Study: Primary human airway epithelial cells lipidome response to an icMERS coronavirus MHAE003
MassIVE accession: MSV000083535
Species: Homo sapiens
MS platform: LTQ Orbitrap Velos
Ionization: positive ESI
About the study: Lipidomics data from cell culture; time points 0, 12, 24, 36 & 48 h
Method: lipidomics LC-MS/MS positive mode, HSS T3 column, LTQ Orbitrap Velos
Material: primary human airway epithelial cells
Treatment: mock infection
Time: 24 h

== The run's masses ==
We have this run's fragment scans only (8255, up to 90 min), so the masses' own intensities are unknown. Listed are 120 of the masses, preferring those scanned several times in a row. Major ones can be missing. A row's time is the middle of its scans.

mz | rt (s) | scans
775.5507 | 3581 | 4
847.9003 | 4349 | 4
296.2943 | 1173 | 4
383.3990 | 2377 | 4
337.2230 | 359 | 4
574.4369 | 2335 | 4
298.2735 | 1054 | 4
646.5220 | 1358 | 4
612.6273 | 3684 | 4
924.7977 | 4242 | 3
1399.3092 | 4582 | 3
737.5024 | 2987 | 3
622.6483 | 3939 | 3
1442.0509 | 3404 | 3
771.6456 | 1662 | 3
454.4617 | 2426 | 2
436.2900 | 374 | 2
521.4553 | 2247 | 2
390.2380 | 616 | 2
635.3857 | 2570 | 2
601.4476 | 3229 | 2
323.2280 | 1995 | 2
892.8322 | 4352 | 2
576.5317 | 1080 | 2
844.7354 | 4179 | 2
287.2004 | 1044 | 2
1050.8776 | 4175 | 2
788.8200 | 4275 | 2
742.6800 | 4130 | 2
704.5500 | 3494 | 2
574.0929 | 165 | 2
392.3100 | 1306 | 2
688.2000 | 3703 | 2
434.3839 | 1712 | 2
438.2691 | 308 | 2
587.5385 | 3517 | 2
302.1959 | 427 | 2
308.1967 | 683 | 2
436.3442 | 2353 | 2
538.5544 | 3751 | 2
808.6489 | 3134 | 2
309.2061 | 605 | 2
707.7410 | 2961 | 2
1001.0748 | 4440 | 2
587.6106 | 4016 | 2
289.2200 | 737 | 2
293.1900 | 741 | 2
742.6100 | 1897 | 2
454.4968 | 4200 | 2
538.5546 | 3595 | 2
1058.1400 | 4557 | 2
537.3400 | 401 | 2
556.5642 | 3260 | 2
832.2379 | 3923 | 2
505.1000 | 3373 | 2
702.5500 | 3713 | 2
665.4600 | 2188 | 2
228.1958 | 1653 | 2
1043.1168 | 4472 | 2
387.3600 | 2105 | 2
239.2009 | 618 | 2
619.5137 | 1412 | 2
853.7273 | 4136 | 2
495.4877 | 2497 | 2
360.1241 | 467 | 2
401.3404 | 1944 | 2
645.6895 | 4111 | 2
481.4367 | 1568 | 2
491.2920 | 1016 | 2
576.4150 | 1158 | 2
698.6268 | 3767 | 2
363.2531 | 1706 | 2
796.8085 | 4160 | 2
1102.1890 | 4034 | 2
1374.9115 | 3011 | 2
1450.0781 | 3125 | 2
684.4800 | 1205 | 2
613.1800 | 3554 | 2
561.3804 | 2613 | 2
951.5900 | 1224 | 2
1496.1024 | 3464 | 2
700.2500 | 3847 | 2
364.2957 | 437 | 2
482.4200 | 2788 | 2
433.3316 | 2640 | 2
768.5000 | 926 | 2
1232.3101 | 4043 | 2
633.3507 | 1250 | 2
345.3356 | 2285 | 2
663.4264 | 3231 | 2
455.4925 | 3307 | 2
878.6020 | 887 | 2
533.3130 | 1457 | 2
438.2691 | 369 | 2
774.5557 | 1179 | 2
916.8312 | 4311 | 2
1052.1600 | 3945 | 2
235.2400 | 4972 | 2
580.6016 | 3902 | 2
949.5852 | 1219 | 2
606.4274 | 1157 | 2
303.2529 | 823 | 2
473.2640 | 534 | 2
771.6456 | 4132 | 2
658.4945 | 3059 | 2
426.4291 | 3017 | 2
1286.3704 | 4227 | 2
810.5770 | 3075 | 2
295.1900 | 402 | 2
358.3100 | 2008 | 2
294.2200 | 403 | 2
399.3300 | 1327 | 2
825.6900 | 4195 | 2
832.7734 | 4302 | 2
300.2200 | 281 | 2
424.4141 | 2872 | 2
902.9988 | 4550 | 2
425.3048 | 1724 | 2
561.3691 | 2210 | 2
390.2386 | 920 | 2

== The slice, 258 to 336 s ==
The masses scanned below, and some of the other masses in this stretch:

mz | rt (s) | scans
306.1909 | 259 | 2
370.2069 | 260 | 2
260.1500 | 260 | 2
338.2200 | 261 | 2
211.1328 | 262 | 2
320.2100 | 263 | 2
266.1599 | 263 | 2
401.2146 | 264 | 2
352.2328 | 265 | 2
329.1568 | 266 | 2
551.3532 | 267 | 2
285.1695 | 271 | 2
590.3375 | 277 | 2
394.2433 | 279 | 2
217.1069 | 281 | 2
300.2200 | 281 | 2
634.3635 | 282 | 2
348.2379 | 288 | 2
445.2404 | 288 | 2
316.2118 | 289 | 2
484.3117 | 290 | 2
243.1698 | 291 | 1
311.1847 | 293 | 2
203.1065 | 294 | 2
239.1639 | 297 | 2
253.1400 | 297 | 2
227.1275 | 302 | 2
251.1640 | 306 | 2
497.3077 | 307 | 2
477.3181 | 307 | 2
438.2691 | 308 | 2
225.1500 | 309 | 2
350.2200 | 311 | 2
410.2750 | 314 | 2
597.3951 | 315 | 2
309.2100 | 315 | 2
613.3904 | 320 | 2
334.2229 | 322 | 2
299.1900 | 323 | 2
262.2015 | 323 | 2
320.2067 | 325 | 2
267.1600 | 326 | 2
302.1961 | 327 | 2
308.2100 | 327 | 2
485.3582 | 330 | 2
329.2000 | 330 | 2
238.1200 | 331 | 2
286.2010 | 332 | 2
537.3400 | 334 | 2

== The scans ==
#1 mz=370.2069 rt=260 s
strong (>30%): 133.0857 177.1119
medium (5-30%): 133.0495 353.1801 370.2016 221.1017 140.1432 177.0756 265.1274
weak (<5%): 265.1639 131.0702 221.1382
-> Precursor loses NH3 to 353.1801. Formula candidates: C15H32NO9+ 0.80. Under C15H32NO9+: assigned product ions: 353.1801 C15H29O9+, 265.1274 C11H21O7+, 221.1017 C9H17O6+, 177.1119 C8H17O4+, 177.0756 C7H13O5+, 133.0857 C6H13O3+, 133.0495 C5H9O4+. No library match.

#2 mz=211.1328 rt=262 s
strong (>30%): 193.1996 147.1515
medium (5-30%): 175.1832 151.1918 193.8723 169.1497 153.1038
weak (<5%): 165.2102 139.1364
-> The ion is C12H19O3+. A better scan would help confirm this. Some main peaks are unassigned, so the spectrum may be mixed.

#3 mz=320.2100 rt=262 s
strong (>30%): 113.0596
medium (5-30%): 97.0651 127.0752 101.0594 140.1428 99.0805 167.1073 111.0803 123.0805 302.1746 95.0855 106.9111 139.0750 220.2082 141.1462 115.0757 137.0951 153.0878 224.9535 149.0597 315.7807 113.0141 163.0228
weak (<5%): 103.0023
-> Low-mass fragments fit 140.1428 C9H18N+, 115.0757 C6H11O2+, 97.0651 C6H9O+, 95.0855 C7H11+. No confident formula. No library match.

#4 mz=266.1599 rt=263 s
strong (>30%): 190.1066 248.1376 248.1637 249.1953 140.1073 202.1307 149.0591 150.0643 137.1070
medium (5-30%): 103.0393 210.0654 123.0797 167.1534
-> Low-mass fragments fit 137.1070 C8H13N2+, 103.0393 C4H7O3+. No confident formula. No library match.

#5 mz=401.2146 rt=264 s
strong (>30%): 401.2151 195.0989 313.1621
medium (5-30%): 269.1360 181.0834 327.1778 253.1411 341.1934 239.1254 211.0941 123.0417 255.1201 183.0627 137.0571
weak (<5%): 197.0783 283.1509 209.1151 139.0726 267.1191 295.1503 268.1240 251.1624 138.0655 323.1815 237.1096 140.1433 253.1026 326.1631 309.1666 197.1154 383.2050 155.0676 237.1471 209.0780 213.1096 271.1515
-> Tentative composition C18H34NaO8+. Confidence 0.66.
Fragment ions:
123.0417 C5H8NaO2+
137.0571 C6H10NaO2+
139.0726 C6H12NaO2+
181.0834 C8H14NaO3+
183.0627 C7H12NaO4+
195.0989 C9H16NaO3+
197.0783 C8H14NaO4+
209.1151 C10H18NaO3+
211.0941 C9H16NaO4+
237.1096 C11H18NaO4+
239.1254 C11H20NaO4+
251.1624 C13H24NaO3+
253.1411 C12H22NaO4+
255.1201 C11H20NaO5+
267.1191 C12H20NaO5+
269.1360 C12H22NaO5+
283.1509 C13H24NaO5+
295.1503 C14H24NaO5+
313.1621 C14H26NaO6+ (loss of C4H8O2)
323.1815 C16H28NaO5+ (loss of C2H6O3)
327.1778 C15H28NaO6+ (loss of C3H6O2)
341.1934 C16H30NaO6+ (loss of C2H4O2)
401.2151 C18H34NaO8+ precursor

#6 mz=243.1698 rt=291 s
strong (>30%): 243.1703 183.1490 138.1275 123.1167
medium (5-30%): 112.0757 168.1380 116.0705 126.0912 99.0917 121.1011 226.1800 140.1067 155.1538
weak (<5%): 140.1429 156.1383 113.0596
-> Ion C12H23N2O3+, likely [M+H]+ of C12H22N2O3; structure open. Confidence 0.87.
Fragment ions:
99.0917 C5H11N2+
112.0757 C6H10NO+
116.0705 C5H10NO2+
121.1011 C9H13+
123.1167 C9H15+
126.0912 C7H12NO+
138.1275 C9H16N+
140.1067 C8H14NO+
140.1429 C9H18N+
155.1538 C9H19N2+ (loss of C3H4O3)
156.1383 C9H18NO+ (loss of C3H5NO2)
168.1380 C10H18NO+ (loss of C2H5NO2)
183.1490 C10H19N2O+ (loss of C2H4O2)
243.1703 C12H23N2O3+ precursor

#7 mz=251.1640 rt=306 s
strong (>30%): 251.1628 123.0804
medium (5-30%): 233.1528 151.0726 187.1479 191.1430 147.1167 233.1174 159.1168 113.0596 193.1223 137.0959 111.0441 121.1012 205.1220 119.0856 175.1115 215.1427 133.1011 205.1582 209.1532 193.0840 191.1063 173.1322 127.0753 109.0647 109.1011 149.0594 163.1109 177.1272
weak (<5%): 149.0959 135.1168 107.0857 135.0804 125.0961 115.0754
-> Ion C15H23O3+, likely [M+H]+ of C15H22O3; structure open. Confidence 0.92.
Fragment ions:
107.0857 C8H11+
109.0647 C7H9O+
109.1011 C8H13+
111.0441 C6H7O2+
113.0596 C6H9O2+
115.0754 C6H11O2+
119.0856 C9H11+
121.1012 C9H13+
123.0804 C8H11O+
125.0961 C8H13O+
127.0753 C7H11O2+
133.1011 C10H13+
135.0804 C9H11O+
135.1168 C10H15+
137.0959 C9H13O+
147.1167 C11H15+
149.0594 C9H9O2+
149.0959 C10H13O+
159.1168 C12H15+ (loss of C3H8O3)
163.1109 C11H15O+ (loss of C4H8O2)
173.1322 C13H17+ (loss of C2H6O3)
175.1115 C12H15O+ (loss of C3H8O2)
177.1272 C12H17O+ (loss of C3H6O2)
187.1479 C14H19+ (loss of CH2O2 + H2O)
191.1063 C12H15O2+ (loss of C3H8O)
191.1430 C13H19O+ (loss of C2H4O2)
193.1223 C12H17O2+ (loss of C3H6O)
205.1220 C13H17O2+ (loss of C2H6O)
205.1582 C14H21O+ (loss of CH2O2)
209.1532 C13H21O2+ (loss of C2H2O)
215.1427 C15H19O+ (loss of 2 H2O)
233.1528 C15H21O2+ (loss of H2O)
251.1628 C15H23O3+ precursor

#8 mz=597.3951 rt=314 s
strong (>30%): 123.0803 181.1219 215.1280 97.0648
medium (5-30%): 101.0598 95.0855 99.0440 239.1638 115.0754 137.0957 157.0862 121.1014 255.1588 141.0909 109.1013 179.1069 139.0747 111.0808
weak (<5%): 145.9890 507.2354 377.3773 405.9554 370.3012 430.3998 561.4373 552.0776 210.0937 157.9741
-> Low-mass fragments fit 157.0862 C8H13O3+, 121.1014 C9H13+, 111.0808 C7H11O+, 109.1013 C8H13+, 95.0855 C7H11+. Formula candidates: C40H53O4+ 0.11. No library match.

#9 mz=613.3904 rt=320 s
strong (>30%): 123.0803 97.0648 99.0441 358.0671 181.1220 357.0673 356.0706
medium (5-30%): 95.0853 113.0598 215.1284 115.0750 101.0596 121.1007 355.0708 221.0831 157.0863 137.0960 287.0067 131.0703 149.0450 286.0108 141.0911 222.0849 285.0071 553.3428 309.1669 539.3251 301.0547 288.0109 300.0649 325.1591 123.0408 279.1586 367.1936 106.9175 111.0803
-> Low-mass fragments fit 157.0863 C8H13O3+, 121.1007 C9H13+, 95.0853 C7H11+. No confident formula. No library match.

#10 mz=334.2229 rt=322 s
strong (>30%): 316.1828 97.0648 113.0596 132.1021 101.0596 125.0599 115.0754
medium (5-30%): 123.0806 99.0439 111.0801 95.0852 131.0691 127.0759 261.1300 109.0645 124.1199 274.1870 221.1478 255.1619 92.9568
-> Low-mass fragments fit 132.1021 C6H14NO2+, 127.0759 C7H11O2+, 125.0599 C7H9O2+, 95.0852 C7H11+. No confident formula. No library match.

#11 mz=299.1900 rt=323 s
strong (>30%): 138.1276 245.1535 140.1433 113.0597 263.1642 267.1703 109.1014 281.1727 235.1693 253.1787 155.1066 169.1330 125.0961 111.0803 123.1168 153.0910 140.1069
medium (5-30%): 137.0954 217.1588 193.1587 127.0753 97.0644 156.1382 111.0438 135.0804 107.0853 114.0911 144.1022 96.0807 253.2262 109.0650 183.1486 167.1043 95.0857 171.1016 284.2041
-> Low-mass fragments fit 140.1433 C9H18N+, 138.1276 C9H16N+, 123.1168 C9H15+, 109.1014 C8H13+, 109.0650 C7H9O+, 107.0853 C8H11+, 96.0807 C6H10N+, 95.0857 C7H11+. No confident formula. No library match.

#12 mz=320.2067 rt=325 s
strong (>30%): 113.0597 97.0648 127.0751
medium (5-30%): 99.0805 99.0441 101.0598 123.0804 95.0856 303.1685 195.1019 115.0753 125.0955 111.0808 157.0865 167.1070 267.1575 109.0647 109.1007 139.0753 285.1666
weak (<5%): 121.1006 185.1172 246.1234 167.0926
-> Formula candidates: C15H30NO6+ 0.64. Under C15H30NO6+: fragment formulas: 267.1575 C15H23O4+, 185.1172 C10H17O3+, 167.1070 C10H15O2+, 157.0865 C8H13O3+, 139.0753 C8H11O2+, 127.0751 C7H11O2+, 125.0955 C8H13O+, 123.0804 C8H11O+, 121.1006 C9H13+, 115.0753 C6H11O2+, 113.0597 C6H9O2+, 111.0808 C7H11O+, 109.1007 C8H13+, 109.0647 C7H9O+, 101.0598 C5H9O2+, 99.0805 C6H11O+, 99.0441 C5H7O2+, 97.0648 C6H9O+, 95.0856 C7H11+. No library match.

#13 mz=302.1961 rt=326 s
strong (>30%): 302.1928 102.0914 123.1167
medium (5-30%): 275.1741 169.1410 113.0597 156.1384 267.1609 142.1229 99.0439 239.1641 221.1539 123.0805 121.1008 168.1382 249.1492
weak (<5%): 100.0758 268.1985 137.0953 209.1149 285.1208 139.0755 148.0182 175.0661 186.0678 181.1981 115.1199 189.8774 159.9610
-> Precursor loses C6H10O4 to 156.1384. Formula candidates: C15H28NO5+ 0.51. If right, neutral C15H27NO5, [M+H]+. Under C15H28NO5+: peaks explained: 249.1492 C15H21O3+, 239.1641 C14H23O3+, 221.1539 C14H21O2+, 168.1382 C10H18NO+, 156.1384 C9H18NO+, 142.1229 C8H16NO+, 139.0755 C8H11O2+, 137.0953 C9H13O+, 123.1167 C9H15+, 123.0805 C8H11O+, 121.1008 C9H13+, 113.0597 C6H9O2+, 102.0914 C5H12NO+, 100.0758 C5H10NO+, 99.0439 C5H7O2+. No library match.

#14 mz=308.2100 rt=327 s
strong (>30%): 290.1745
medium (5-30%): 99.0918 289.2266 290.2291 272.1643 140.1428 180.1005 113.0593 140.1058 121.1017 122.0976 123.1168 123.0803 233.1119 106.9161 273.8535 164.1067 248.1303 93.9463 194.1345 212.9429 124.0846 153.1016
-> Low-mass fragments fit 140.1428 C9H18N+, 123.1168 C9H15+, 121.1017 C9H13+, 99.0918 C5H11N2+. No confident formula. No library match.

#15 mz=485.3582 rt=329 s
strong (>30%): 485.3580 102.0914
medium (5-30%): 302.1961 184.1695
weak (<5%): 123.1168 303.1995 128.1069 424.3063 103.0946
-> Likely CC1(C)CC(OC(=O)CCC(=O)OC2CC(C)(C)N(CCO)C(C)(C)C2)CC(C)(C)N1CCO (C26H48N2O6, [M+H]+). Confidence 0.71. Likely class: Piperidines.
Ranked candidates for C26H48N2O6 [M+H]+:
CC1(C)CC(OC(=O)CCC(=O)OC2CC(C)(C)N(CCO)C(C)(C)C2)CC(C)(C)N1CCO, p=0.71
CCON1C(C)(C)CC(OC(=O)CCC(=O)OC2CC(C)(C)N(OCC)C(C)(C)C2)CC1(C)C, p=0.04
not listed, p=0.25
Fragment ions:
102.0914 C5H12NO+
123.1168 C9H15+
128.1069 C7H14NO+
184.1695 C11H22NO+ (*C1CC(C)(C)N(CCO)C(C)(C)C1)
302.1961 C15H28NO5+ (*OC(=O)CCC(=O)OC1CC(C)(C)N(CCO)C(C)(C)C1)
424.3063 C24H42NO5+ (loss of C2H7NO)
485.3580 C26H49N2O6+ precursor

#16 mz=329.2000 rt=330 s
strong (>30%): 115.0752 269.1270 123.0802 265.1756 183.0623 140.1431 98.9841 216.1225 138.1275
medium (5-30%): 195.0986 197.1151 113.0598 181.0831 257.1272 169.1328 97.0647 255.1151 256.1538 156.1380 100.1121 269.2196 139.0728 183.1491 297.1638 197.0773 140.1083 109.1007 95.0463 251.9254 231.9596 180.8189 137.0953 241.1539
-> Low-mass fragments fit 140.1431 C9H18N+, 138.1275 C9H16N+, 109.1007 C8H13+, 100.1121 C6H14N+. No confident formula. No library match.

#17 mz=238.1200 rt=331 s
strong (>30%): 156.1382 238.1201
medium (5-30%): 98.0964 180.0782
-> Low-mass fragments fit 98.0964 C6H12N+. Formula candidates: C9H21NO4P+ 0.26. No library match.

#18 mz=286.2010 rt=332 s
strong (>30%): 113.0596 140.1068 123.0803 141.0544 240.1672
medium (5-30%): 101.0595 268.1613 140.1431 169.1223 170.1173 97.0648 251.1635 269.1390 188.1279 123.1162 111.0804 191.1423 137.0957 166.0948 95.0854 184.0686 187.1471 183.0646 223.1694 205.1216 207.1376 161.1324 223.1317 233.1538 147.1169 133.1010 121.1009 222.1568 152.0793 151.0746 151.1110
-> Tentative composition C15H28NO4+. A better scan would help confirm this. Confidence 0.79.
Fragment ions:
95.0854 C7H11+
97.0648 C6H9O+
101.0595 C5H9O2+
111.0804 C7H11O+
113.0596 C6H9O2+
121.1009 C9H13+
123.0803 C8H11O+
123.1162 C9H15+
133.1010 C10H13+
137.0957 C9H13O+
140.1068 C8H14NO+
140.1431 C9H18N+
141.0544 C7H9O3+
147.1169 C11H15+
151.0746 C9H11O2+
151.1110 C10H15O+
161.1324 C12H17+
169.1223 C10H17O2+
170.1173 C9H16NO2+
187.1471 C14H19+
188.1279 C9H18NO3+ (loss of C6H10O)
191.1423 C13H19O+
205.1216 C13H17O2+
207.1376 C13H19O2+
223.1317 C13H19O3+
223.1694 C14H23O2+ (loss of CH5NO2)
233.1538 C15H21O2+ (loss of 2 H2O + NH3)
251.1635 C15H23O3+ (loss of H2O + NH3)

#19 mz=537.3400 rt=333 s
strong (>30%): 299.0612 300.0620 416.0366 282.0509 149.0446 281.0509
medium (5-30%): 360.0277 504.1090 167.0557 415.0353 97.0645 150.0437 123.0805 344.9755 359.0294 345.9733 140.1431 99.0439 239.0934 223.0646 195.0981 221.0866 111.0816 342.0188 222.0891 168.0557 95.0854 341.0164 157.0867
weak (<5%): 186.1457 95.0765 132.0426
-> Low-mass fragments fit 157.0867 C8H13O3+, 140.1431 C9H18N+, 95.0854 C7H11+. No confident formula. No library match.

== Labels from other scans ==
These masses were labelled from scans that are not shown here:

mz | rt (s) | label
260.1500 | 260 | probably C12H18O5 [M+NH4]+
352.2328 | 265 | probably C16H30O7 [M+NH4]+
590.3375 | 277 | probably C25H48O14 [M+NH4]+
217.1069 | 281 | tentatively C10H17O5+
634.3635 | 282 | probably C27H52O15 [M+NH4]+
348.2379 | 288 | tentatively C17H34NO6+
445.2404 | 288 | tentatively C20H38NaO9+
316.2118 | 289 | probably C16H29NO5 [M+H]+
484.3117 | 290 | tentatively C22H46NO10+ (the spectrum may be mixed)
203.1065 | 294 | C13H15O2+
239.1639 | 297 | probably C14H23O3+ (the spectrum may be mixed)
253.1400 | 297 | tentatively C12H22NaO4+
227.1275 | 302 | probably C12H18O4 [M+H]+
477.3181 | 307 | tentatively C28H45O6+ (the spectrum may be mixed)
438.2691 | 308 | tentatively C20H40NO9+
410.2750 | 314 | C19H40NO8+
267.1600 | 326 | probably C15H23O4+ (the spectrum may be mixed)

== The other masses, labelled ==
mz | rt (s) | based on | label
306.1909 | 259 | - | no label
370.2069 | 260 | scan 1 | no label
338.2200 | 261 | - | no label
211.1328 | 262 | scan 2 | probably C12H19O3+ (the spectrum may be mixed)
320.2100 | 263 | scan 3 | no label
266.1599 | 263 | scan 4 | no label
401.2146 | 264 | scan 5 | tentatively C18H34NaO8+
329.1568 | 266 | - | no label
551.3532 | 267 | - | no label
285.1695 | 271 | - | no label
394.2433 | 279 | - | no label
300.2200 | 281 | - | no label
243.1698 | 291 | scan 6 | probably C12H22N2O3 [M+H]+
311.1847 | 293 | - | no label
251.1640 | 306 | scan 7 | probably C15H22O3 [M+H]+
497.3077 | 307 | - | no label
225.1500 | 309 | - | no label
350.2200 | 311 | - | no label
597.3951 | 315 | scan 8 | no label
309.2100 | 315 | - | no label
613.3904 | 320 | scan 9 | no label
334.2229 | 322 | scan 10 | no label
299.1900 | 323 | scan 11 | no label
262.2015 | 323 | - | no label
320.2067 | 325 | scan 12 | no label
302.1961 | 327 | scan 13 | no label
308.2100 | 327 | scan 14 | no label
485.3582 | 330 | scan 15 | likely CC1(C)CC(OC(=O)CCC(=O)OC2CC(C)(C)N(CCO)C(C)(C)C2)CC(C)(C)N1CCO, C26H48N2O6 [M+H]+, usually a lab contaminant
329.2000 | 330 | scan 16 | no label
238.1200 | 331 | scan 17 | no label
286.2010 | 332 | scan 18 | tentatively C15H28NO4+
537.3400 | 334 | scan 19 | no label